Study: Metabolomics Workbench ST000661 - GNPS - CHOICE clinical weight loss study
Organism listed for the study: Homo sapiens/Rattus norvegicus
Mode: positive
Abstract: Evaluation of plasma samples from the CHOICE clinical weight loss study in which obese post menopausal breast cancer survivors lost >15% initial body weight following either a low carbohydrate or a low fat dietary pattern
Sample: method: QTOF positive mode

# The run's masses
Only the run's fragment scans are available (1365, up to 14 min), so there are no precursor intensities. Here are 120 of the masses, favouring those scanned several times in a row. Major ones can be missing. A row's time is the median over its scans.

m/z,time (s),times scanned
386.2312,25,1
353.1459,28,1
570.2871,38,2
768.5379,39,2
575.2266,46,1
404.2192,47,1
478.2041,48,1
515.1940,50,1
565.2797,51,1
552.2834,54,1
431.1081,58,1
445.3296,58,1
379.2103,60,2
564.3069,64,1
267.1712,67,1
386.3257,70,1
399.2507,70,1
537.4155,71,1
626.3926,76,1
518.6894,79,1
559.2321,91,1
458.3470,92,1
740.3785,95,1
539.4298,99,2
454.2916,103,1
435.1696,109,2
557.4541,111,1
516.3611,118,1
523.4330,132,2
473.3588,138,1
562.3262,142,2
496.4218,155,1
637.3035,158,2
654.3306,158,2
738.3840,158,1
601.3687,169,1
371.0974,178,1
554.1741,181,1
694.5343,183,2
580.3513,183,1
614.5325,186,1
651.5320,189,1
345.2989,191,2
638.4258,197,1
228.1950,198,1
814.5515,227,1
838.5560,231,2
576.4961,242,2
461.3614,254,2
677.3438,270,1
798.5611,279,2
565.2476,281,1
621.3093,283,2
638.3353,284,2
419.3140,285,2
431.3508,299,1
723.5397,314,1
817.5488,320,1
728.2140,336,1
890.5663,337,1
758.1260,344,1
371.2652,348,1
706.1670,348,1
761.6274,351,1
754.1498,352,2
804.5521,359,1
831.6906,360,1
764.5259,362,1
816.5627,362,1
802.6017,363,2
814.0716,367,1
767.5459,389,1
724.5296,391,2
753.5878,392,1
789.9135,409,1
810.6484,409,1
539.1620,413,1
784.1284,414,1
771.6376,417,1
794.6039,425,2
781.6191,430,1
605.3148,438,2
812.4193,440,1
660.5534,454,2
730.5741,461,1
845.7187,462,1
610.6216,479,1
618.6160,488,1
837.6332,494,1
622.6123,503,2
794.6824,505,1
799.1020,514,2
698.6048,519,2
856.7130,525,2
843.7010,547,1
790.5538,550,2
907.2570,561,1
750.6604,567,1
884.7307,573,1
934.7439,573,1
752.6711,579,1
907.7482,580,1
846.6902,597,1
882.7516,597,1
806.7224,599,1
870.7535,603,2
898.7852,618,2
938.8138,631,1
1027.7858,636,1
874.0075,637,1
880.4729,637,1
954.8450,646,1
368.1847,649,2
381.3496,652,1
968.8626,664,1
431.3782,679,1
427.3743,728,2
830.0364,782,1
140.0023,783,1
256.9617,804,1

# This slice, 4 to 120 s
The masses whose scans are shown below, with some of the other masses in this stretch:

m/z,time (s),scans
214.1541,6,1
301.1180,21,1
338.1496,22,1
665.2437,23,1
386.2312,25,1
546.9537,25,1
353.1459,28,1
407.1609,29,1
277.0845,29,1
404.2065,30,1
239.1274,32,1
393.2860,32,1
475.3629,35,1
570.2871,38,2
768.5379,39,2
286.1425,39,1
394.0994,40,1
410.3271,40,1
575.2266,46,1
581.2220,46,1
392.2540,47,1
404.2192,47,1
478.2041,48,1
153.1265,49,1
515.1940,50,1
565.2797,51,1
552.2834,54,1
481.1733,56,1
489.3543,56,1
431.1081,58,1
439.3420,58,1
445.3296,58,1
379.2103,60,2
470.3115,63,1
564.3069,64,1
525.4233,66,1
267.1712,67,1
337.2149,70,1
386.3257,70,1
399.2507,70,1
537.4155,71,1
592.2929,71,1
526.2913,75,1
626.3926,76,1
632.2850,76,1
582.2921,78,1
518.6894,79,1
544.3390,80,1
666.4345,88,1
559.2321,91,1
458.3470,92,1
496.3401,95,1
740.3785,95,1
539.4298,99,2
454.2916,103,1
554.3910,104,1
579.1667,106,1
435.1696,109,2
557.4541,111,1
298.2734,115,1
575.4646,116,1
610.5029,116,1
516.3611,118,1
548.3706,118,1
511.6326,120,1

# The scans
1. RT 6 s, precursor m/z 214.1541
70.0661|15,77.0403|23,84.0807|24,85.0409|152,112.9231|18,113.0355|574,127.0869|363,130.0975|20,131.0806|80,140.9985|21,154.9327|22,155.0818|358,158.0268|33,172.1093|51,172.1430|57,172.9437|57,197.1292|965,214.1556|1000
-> Best ion formula, uncertain: C10H20N3O2+. (p = 0.74).
Peak formulas, by exact mass:
214.1556 = C10H20N3O2+ precursor
197.1292 = C10H17N2O2+ (NH3 lost)
172.1093 = C7H14N3O2+ (C3H6 lost)
155.0818 = C7H11N2O2+ (C3H9N lost)
127.0869 = C6H11N2O+ (C4H9NO lost)
113.0355 = C4H5N2O2+

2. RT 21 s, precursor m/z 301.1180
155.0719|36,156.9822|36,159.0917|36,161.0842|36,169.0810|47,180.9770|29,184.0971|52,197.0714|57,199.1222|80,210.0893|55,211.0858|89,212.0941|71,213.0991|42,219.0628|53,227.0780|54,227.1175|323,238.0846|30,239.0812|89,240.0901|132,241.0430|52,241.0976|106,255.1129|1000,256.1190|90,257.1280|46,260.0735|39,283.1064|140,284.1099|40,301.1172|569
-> Composition C16H17N2O4+; not identified further. (p = 1.00).
Peak formulas, by exact mass:
301.1172 = C16H17N2O4+ precursor
257.1280 = C15H17N2O2+ (CO2 lost)
255.1129 = C15H15N2O2+ (CH2O2 lost)
241.0976 = C14H13N2O2+ (C2H4O2 lost)
240.0901 = C14H12N2O2+•
239.0812 = C14H11N2O2+ (C2H6O2 lost)
227.1175 = C14H15N2O+ (C2H2O3 lost)
211.0858 = C13H11N2O+ (C3H6O3 lost)
199.1222 = C13H15N2+
197.0714 = C12H9N2O+

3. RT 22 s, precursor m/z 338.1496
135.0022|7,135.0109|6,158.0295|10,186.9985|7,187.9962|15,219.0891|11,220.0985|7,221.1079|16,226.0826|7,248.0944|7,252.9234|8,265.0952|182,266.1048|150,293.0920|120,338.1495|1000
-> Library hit: Zolpidem carboxylic acid; C19H19N3O3; [M+H]+; Cc1ccc2nc(-c3ccc(C(=O)O)cc3)c(CC(=O)N(C)C)n2c1.
Peak formulas, by exact mass:
338.1495 = C19H20N3O3+ precursor
293.0920 = C17H13N2O3+ (C2H7N lost)
266.1048 = C16H14N2O2+•
221.1079 = C15H13N2+

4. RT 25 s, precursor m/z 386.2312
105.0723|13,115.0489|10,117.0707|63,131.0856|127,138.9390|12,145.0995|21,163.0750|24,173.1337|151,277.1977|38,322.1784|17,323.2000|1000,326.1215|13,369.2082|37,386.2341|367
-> Tentatively CC(C(=O)O)c1ccc(CCCCCc2ccc(C(C)C(=O)O)cc2)cc1 (C23H28O4, [M+NH4]+). (p = 0.53).
Chance of each structure for C23H28O4 [M+NH4]+:
53% CC(C(=O)O)c1ccc(CCCCCc2ccc(C(C)C(=O)O)cc2)cc1
9% 2-[4-[7-[4-(carboxymethyl)phenyl]heptyl]phenyl]acetic acid, O=C(O)Cc1ccc(CCCCCCCc2ccc(CC(=O)O)cc2)cc1
5% CC(C(=O)O)c1ccc(CC(C)(C)Cc2ccc(C(C)C(=O)O)cc2)cc1
33% other
Peak formulas, by exact mass:
386.2341 = C23H32NO4+ precursor
323.2000 = C22H27O2+ (CH5NO2 lost)
173.1337 = C13H17+
131.0856 = C10H11+
117.0707 = C9H9+

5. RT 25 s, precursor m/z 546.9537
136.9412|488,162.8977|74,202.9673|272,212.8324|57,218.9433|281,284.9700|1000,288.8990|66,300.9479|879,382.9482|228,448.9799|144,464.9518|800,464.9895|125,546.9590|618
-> Likely inorganic or metal-containing ion. (p = 0.80)

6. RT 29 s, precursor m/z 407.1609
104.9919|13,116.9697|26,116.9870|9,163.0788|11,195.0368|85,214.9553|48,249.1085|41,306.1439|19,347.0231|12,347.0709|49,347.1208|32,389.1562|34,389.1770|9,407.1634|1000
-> Comes out with scan 4, and the two masses fit one molecule, C23H28O4, as [M+NH4]+ there and [M+K]+ here. That would make the ion C23H28KO4+.

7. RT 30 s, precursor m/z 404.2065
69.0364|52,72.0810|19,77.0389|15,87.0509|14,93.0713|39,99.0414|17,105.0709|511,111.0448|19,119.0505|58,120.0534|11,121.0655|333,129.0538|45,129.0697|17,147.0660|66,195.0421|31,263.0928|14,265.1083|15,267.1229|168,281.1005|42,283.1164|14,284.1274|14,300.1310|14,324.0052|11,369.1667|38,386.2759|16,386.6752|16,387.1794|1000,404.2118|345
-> Likely formula C22H26O6 ([M+NH4]+, ion C22H30NO6+). (p = 0.99).
Chance of each structure for C22H26O6 [M+NH4]+:
47% Cc1ccc(C2OC3COC(c4ccc(C)cc4)OC3C(C(O)CO)O2)cc1
6% Cc1cccc(C2OC3COC(c4cccc(C)c4)OC3C(C(O)CO)O2)c1
5% Cc1ccccc1C1OC2COC(c3ccccc3C)OC2C(C(O)CO)O1
4% Cc1ccc(C2OCC(C3OC(c4ccc(C)cc4)OC3C(O)CO)O2)cc1
38% other
Peak formulas, by exact mass:
404.2118 = C22H30NO6+ precursor
387.1794 = C22H27O6+ (NH3 lost)
267.1229 = C14H19O5+
147.0660 = C6H11O4+
129.0538 = C6H9O3+
121.0655 = C8H9O+
105.0709 = C8H9+

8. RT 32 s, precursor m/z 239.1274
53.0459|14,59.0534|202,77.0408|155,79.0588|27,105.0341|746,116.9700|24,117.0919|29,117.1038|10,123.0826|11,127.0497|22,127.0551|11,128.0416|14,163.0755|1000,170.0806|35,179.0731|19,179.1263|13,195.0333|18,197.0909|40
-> Likely formula C13H18O4 ([M+H]+, ion C13H19O4+). (p = 0.98).
Chance of each structure for C13H18O4 [M+H]+:
18% 1-(2-hydroxypropoxy)propan-2-yl benzoate, CC(O)COCC(C)OC(=O)c1ccccc1
5% 1-(1-hydroxypropan-2-yloxy)propan-2-yl benzoate, CC(CO)OCC(C)OC(=O)c1ccccc1
3% 2-(2-hydroxypropoxy)propyl benzoate, CC(O)COC(C)COC(=O)c1ccccc1
3% 3-(3-hydroxypropoxy)propyl benzoate, O=C(OCCCOCCCO)c1ccccc1
71% other
Peak formulas, by exact mass:
163.0755 = C10H11O2+ (C3H8O2 lost)
105.0341 = C7H5O+

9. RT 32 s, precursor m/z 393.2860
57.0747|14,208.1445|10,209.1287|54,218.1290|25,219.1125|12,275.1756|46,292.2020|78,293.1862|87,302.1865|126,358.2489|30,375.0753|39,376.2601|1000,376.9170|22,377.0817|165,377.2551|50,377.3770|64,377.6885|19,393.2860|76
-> Composition C21H37N4O3+; not identified further. (p = 0.97).
Peak formulas, by exact mass:
393.2860 = C21H37N4O3+ precursor
377.2551 = C20H33N4O3+ (CH4 lost)
376.2601 = C21H34N3O3+ (NH3 lost)
302.1865 = C19H26O3+•
293.1862 = C16H25N2O3+
292.2020 = C16H26N3O2+
275.1756 = C16H23N2O2+
209.1287 = C11H17N2O2+

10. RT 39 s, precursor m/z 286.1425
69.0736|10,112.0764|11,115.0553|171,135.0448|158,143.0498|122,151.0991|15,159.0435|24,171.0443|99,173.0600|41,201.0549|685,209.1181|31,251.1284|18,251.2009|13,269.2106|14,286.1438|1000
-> Level 2: Piperine | C17H19NO3 | [M+H]+ | c1c(C=CC=CC(=O)N2CCCCC2)ccc2c1OCO2.
Peak formulas, by exact mass:
286.1438 = C17H20NO3+ precursor
201.0549 = C12H9O3+ (*C(=O)C=CC=Cc1ccc2c(c1)OCO2)
173.0600 = C11H9O2+ (*C=CC=Cc1ccc2c(c1)OCO2)
171.0443 = C11H7O2+
159.0435 = C10H7O2+
143.0498 = C10H7O+
135.0448 = C8H7O2+
115.0553 = C9H7+

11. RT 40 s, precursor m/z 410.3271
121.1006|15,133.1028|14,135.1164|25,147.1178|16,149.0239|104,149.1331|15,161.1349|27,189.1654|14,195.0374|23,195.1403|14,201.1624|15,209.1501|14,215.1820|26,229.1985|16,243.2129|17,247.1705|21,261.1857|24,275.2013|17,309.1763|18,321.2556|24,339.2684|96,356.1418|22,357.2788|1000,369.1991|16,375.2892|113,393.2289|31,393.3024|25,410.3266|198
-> [M+NH4]+ of C24H40O4: ChenoDeoxyCholic acid, CC(CCC(=O)O)C1CCC2C3C(O)CC4CC(O)CCC4(C)C3CCC12C, or an isomer much like it. (p = 0.95).
Peak formulas, by exact mass:
410.3266 = C24H44NO4+ precursor
375.2892 = C24H39O3+ (H2O + NH3 lost)
357.2788 = C24H37O2+ (2 H2O + NH3 lost)
339.2684 = C24H35O+
149.0239 = C8H5O3+

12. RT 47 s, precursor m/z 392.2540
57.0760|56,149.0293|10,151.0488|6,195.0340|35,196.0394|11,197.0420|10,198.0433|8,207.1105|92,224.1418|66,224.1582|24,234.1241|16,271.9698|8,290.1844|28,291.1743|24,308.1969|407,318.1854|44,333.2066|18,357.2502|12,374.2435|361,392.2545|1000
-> Likely formula C21H33N3O4 ([M+H]+, ion C21H34N3O4+). (p = 0.96). Likely class: Benzene and substituted derivatives.
Chance of each structure for C21H33N3O4 [M+H]+:
4% CC(C)(C)C(=O)Nc1cc(NC(=O)C(C)(C)C)c(O)c(NC(=O)C(C)(C)C)c1 (in silico)
4% CC(C)CC(=O)Nc1cc(NC(=O)CC(C)C)c(O)c(NC(=O)CC(C)C)c1 (in silico)
3% CCCCC(=O)Nc1cc(NC(=O)CCCC)c(O)c(NC(=O)CCCC)c1 (in silico)
89% other
Peak formulas, by exact mass:
392.2545 = C21H34N3O4+ precursor
374.2435 = C21H32N3O3+ (H2O lost)
333.2066 = C20H29O4+ (CH5N3 lost)
308.1969 = C16H26N3O3+ (C5H8O lost)
224.1418 = C13H20O3+•

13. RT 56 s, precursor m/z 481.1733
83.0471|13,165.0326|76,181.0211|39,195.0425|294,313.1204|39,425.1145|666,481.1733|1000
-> C22H22FN8O4+ fits the precursor's mass; [M+H]+ of C22H21FN8O4. Structure not assigned.
Peak formulas, by exact mass:
481.1733 = C22H22FN8O4+ precursor
425.1145 = C18H14FN8O4+ (C4H8 lost)

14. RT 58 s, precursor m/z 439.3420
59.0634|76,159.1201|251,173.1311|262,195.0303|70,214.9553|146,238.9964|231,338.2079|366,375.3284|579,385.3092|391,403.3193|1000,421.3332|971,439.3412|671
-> Ion C26H47O5+; neutral C26H46O5, RDBE 4; structure open.
Peak formulas, by exact mass:
439.3412 = C26H47O5+ precursor
421.3332 = C26H45O4+ (H2O lost)
403.3193 = C26H43O3+ (2 H2O lost)
385.3092 = C26H41O2+ (3 H2O lost)
375.3284 = C25H43O2+ (CH2O2 + H2O lost)

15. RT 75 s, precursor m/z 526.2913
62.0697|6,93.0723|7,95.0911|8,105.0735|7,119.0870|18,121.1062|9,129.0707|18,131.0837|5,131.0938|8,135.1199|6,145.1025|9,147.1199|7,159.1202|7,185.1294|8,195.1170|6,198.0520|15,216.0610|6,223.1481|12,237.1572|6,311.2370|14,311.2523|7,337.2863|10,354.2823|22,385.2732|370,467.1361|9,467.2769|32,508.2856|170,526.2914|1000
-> Lipid: LPE 22:6 (C27H44NO7P, [M+H]+). The chain is known only by its carbons and double bonds.
Peak formulas, by exact mass:
526.2914 = C27H45NO7P+ precursor
508.2856 = C27H43NO6P+ (H2O lost)
385.2732 = C25H37O3+
198.0520 = C5H13NO5P+
129.0707 = C10H9+

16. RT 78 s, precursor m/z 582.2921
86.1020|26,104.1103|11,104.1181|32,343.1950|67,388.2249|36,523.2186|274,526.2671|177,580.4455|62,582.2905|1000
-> Losses from the precursor: C3H9N to 523.2186. Fragments with one fitting formula: 104.1181 C4H14N3+.

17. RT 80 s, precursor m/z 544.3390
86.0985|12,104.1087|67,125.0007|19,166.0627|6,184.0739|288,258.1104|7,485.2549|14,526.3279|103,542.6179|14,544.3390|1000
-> Composition C28H51NO7P+; not identified further. (p = 1.00).
Peak formulas, by exact mass:
544.3390 = C28H51NO7P+ precursor
526.3279 = C28H49NO6P+ (H2O lost)
184.0739 = C5H15NO4P+
125.0007 = C2H6O4P+

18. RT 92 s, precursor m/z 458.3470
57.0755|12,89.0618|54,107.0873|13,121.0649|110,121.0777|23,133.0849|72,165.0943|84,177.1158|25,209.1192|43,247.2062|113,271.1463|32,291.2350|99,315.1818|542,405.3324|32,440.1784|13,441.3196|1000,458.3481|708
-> Likely formula C25H44O6 ([M+NH4]+, ion C25H48NO6+). (p = 0.99).
Chance of each structure for C25H44O6 [M+NH4]+:
50% CCCCCCC(C)(C)c1ccc(OCCOCCOCCOCCOCCO)cc1
6% CCCCCCCCCc1ccc(OCCOCCOCCOCCOCCO)cc1
4% CCC(C)CCC(CC)c1ccc(OCCOCCOCCOCCOCCO)cc1
4% CCCCCC(C)(CC)c1ccc(OCCOCCOCCOCCOCCO)cc1
36% other
Peak formulas, by exact mass:
458.3481 = C25H48NO6+ precursor
441.3196 = C25H45O6+ (NH3 lost)
315.1818 = C16H27O6+
247.2062 = C17H27O+
121.0649 = C8H9O+

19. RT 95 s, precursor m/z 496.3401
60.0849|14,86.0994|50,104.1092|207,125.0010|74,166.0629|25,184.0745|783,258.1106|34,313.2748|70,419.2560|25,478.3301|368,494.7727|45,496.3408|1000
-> C24H50NO7P, seen as [M+H]+: LPC 16:0.
Peak formulas, by exact mass:
496.3408 = C24H51NO7P+ precursor
478.3301 = C24H49NO6P+ (H2O lost)
419.2560 = C21H40O6P+
313.2748 = C19H37O3+
258.1106 = C8H21NO6P+
184.0745 = C5H15NO4P+
166.0629 = C5H13NO3P+

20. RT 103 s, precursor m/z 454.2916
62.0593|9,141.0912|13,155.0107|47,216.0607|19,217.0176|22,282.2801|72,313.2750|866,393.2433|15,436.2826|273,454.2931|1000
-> Level 3: LPE 16:0 | C21H44NO7P | [M+H]+.
Peak formulas, by exact mass:
454.2931 = C21H45NO7P+ precursor
436.2826 = C21H43NO6P+ (H2O lost)
313.2750 = C19H37O3+
282.2801 = C18H36NO+
155.0107 = C3H8O5P+

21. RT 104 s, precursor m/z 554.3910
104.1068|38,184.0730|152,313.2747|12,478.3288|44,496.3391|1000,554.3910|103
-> Not annotated.

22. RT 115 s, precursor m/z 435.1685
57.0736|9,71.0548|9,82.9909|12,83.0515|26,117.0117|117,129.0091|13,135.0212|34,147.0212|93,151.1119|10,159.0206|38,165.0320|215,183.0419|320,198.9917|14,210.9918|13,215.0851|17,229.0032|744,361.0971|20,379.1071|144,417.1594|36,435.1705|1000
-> Likely formula C19H32O7P2 ([M+H]+, ion C19H33O7P2+). (p = 0.95). Likely class: Benzene and substituted derivatives.
Chance of each structure for C19H32O7P2 [M+H]+:
20% CC(C)(C)c1ccc(OP2OCC(CO)(COP(O)O)CO2)c(C(C)(C)C)c1 (in silico)
80% other
Peak formulas, by exact mass:
435.1705 = C19H33O7P2+ precursor
417.1594 = C19H31O6P2+ (H2O lost)
379.1071 = C15H25O7P2+ (C4H8 lost)
229.0032 = C5H11O6P2+
165.0320 = C5H10O4P+
159.0206 = C6H8O3P+
147.0212 = C5H8O3P+
135.0212 = C4H8O3P+

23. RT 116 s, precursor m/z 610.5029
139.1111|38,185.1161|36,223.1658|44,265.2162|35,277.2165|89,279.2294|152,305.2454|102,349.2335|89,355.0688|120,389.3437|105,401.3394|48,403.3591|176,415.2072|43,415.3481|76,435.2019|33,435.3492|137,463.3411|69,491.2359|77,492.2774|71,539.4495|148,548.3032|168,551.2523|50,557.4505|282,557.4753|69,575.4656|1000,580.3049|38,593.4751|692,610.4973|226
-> Likely formula C36H64O6 ([M+NH4]+, ion C36H68NO6+). (p = 0.94).
Peak formulas, by exact mass:
593.4751 = C36H65O6+ (NH3 lost)
575.4656 = C36H63O5+ (H2O + NH3 lost)
557.4753 = C33H65O6+ (C3H3N lost)
539.4495 = C36H59O3+
435.3492 = C27H47O4+
403.3591 = C27H47O2+
389.3437 = C26H45O2+
277.2165 = C18H29O2+

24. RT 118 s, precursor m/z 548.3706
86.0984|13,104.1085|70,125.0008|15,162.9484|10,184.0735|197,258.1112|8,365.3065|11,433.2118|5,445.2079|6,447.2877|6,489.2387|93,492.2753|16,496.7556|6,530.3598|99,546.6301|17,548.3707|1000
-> LPC 20:2, C28H54NO7P, [M+H]+; lysophosphatidylcholine by its class-specific fragments.
Peak formulas, by exact mass:
548.3707 = C28H55NO7P+ precursor
530.3598 = C28H53NO6P+ (H2O lost)
365.3065 = C23H41O3+
258.1112 = C8H21NO6P+
184.0735 = C5H15NO4P+
125.0008 = C2H6O4P+

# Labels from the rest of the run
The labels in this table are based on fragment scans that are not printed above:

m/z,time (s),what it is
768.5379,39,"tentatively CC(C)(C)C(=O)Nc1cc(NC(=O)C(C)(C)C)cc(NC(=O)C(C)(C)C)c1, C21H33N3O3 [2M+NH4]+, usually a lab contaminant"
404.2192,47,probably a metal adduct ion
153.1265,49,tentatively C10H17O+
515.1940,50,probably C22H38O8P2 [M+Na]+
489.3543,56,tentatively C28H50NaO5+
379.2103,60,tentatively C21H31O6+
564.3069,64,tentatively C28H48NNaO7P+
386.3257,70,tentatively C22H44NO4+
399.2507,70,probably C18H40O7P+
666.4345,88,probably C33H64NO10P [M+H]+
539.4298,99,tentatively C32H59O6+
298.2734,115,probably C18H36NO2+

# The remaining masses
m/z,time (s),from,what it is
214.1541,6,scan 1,tentatively C10H20N3O2+
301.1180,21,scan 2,C16H17N2O4+
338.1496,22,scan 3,"putatively Zolpidem carboxylic acid, C19H19N3O3 [M+H]+"
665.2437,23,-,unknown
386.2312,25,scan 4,"tentatively CC(C(=O)O)c1ccc(CCCCCc2ccc(C(C)C(=O)O)cc2)cc1, C23H28O4 [M+NH4]+"
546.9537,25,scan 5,probably an inorganic or metal-containing ion
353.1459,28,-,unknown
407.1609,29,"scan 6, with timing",probably [M+K]+ of the molecule that gives 386.2312 (C23H28O4)
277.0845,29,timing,probably [M+K]+ of the molecule that gives 239.1274 (C13H18O4)
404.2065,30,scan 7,probably C22H26O6 [M+NH4]+
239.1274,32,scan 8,probably C13H18O4 [M+H]+
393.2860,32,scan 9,C21H37N4O3+
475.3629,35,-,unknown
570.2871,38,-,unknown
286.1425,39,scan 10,"putatively Piperine, C17H19NO3 [M+H]+"
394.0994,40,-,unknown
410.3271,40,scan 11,"ChenoDeoxyCholic acid or an isomer, C24H40O4 [M+NH4]+"
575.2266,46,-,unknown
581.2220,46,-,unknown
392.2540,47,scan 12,probably C21H33N3O4 [M+H]+
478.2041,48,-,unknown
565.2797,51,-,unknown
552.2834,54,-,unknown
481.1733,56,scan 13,probably C22H21FN8O4 [M+H]+
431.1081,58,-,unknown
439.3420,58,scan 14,C26H47O5+
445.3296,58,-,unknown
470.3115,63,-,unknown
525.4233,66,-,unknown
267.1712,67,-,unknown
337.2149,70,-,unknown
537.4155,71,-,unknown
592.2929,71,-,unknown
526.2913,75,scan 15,"LPE 22:6, C27H44NO7P [M+H]+"
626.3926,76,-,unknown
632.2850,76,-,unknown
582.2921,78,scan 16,unknown
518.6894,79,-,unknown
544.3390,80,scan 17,C28H51NO7P+
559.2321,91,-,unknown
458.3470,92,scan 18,probably C25H44O6 [M+NH4]+
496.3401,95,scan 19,"putatively LPC 16:0, C24H50NO7P [M+H]+"
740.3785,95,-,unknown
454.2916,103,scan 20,"LPE 16:0, C21H44NO7P [M+H]+"
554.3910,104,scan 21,unknown
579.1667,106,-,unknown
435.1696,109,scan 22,probably C19H32O7P2 [M+H]+
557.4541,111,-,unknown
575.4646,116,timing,probably [M+H-H2O]+ of the molecule that gives 610.5029 (C36H64O6)
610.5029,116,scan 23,probably C36H64O6 [M+NH4]+
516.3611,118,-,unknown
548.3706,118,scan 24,"LPC 20:2, C28H54NO7P [M+H]+"
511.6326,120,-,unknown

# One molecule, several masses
- At 25 s, 2 masses probably come from one molecule, tentatively CC(C(=O)O)c1ccc(CCCCCc2ccc(C(C)C(=O)O)cc2)cc1 (C23H28O4): 386.2312 [M+NH4]+ and 407.1609 [M+K]+.
- At 32 s, 2 masses probably come from one molecule, C13H18O4: 239.1274 [M+H]+ and 277.0845 [M+K]+.
- At 116 s, 2 masses probably come from one molecule, C36H64O6: 610.5029 [M+NH4]+ and 575.4646 [M+H-H2O]+.